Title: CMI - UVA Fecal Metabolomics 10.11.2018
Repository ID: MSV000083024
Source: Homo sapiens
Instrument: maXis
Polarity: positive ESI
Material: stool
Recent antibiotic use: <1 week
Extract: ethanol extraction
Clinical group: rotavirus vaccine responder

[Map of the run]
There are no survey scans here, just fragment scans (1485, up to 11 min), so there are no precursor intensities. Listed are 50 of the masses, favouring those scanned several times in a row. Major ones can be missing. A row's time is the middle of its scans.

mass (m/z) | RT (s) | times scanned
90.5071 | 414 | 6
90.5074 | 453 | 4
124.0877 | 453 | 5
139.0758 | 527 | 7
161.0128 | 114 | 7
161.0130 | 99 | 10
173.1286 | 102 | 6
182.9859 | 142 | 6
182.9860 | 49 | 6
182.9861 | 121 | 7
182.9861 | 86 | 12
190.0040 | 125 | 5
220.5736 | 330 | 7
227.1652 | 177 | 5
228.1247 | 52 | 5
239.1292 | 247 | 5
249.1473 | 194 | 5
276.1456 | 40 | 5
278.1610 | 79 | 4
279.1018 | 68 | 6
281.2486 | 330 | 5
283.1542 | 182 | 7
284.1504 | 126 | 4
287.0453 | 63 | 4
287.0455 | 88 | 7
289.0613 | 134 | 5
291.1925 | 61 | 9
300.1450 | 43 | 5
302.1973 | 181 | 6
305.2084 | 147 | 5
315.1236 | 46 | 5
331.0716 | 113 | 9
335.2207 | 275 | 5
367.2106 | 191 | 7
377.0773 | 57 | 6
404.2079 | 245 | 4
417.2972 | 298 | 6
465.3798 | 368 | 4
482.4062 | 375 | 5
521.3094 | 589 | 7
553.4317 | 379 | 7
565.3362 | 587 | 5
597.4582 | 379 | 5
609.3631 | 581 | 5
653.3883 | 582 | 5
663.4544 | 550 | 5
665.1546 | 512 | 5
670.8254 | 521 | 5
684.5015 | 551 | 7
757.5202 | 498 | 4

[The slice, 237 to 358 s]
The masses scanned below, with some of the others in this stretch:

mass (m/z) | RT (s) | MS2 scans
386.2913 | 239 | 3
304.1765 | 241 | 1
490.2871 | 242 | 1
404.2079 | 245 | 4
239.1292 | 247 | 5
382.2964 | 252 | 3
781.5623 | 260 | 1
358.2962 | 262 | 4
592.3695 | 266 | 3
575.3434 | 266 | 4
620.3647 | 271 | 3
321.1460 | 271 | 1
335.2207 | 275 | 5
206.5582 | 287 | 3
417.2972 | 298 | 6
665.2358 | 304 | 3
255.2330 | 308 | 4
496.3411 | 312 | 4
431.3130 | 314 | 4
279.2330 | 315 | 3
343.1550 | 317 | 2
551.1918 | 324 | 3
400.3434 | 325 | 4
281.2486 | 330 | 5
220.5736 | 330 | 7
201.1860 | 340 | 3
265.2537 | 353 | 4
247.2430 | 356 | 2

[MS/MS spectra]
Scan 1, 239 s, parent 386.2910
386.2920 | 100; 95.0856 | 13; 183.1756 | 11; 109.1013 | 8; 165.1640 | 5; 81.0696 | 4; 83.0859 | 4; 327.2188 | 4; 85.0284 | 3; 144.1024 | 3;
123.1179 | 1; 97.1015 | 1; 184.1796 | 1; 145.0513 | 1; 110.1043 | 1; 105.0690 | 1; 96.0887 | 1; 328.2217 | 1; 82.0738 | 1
C21H40NO5+; most likely C21H39NO5 as [M+H]+. No structure assigned.

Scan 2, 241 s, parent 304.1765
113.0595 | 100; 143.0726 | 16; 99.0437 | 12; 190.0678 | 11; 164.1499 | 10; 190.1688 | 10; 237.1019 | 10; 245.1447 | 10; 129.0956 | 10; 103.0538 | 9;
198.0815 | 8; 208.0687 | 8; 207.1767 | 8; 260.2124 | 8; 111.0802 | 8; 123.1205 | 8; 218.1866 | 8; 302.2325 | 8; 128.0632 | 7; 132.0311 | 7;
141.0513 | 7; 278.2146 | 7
The ion is C14H26NO6+.
Possible structures for C14H22O6 [M+NH4]+ (probability): C=C(C)C(=O)OCCOCCOCCOC(=O)C(=C)C, p=0.39 | other, p=0.61

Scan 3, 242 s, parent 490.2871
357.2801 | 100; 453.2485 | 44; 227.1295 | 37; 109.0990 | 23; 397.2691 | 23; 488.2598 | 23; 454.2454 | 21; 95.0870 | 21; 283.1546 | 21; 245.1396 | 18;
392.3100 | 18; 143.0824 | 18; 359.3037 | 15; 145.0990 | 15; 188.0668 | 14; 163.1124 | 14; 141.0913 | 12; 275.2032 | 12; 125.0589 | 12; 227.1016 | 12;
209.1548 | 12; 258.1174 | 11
Neutral losses: H3PO4 to 392.3100. Low-mass fragments fit 163.1124 C11H15O+, 143.0824 C6H11N2O2+, 141.0913 C8H13O2+. No formula scored well. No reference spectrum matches.

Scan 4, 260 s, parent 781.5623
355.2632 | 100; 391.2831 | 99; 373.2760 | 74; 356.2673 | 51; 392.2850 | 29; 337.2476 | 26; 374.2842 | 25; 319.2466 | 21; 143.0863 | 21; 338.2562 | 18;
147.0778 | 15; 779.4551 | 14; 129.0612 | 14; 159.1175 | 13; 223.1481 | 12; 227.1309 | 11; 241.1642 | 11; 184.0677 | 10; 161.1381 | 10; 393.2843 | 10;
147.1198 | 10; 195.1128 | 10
Tentative composition C48H77O8+. This ion alone may not settle the call.

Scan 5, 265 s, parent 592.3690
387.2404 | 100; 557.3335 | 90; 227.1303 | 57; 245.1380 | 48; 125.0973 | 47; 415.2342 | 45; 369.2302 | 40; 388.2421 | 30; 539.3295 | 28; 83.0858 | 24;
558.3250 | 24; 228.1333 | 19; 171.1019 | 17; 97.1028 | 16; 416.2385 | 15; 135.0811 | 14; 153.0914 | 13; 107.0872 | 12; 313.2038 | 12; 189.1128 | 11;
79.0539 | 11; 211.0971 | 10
The ion is C29H54NO11+.

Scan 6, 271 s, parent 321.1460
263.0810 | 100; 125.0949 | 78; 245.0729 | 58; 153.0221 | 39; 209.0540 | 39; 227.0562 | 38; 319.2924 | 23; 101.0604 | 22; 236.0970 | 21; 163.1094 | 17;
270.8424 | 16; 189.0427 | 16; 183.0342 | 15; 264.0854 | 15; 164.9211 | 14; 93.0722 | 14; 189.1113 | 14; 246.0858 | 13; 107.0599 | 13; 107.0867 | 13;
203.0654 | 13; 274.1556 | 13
Low-mass fragments fit 101.0604 C5H9O2+. No formula scored well. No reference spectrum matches.

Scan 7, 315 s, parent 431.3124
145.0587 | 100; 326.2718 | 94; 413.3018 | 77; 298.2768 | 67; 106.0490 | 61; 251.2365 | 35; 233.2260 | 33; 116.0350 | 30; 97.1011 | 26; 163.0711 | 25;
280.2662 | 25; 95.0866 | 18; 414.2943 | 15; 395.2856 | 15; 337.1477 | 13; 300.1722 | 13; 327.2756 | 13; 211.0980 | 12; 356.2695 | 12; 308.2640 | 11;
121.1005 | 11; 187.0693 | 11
Neutral losses: H2O to 413.3018. Tentative composition C22H43N2O6+. This scan alone may not settle the call.

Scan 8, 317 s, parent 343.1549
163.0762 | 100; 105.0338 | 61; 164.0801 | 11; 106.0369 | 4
The ion is C20H23O5+. Class: Benzene and substituted derivatives.

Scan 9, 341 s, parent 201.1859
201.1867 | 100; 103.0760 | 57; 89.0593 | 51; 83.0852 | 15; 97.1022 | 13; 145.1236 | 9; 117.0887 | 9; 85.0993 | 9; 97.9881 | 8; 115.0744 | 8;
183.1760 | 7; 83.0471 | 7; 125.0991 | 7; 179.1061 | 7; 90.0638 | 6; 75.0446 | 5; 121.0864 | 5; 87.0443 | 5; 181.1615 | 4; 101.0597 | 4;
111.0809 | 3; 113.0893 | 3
The ion is C12H25O2+.
Possible structures for C12H24O2 [M+H]+ (probability): Dodecanoic acid, CCCCCCCCCCCC(=O)O, p=0.26 | Decyl acetate, CCCCCCCCCCOC(C)=O, p=0.08 | other, p=0.66

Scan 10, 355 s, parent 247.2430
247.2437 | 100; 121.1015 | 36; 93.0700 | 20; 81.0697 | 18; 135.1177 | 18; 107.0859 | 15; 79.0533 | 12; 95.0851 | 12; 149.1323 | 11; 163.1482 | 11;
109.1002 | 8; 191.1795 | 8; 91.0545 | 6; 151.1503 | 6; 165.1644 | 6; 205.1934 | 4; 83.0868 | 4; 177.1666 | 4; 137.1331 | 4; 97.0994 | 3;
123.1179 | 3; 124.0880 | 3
The ion is C18H31+.

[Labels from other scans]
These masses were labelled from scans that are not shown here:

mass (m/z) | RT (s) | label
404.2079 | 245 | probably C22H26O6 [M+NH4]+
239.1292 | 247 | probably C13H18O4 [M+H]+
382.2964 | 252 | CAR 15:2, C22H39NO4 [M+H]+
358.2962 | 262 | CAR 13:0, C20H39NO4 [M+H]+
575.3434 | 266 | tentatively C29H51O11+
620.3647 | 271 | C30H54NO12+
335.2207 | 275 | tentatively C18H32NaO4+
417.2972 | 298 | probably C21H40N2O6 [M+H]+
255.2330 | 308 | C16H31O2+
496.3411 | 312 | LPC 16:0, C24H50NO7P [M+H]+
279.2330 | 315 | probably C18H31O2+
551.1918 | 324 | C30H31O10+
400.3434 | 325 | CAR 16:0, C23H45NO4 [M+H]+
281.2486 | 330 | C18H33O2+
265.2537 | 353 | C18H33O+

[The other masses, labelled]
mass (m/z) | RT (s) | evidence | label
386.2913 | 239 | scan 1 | probably C21H39NO5 [M+H]+
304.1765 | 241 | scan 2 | C14H26NO6+
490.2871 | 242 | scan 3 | unlabelled
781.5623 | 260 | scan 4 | tentatively C48H77O8+
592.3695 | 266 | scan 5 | C29H54NO11+
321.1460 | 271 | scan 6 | unlabelled
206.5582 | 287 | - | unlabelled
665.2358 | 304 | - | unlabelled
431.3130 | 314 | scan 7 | tentatively C22H43N2O6+
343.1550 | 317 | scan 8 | C20H23O5+
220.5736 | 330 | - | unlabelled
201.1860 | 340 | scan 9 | C12H25O2+
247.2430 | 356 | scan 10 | C18H31+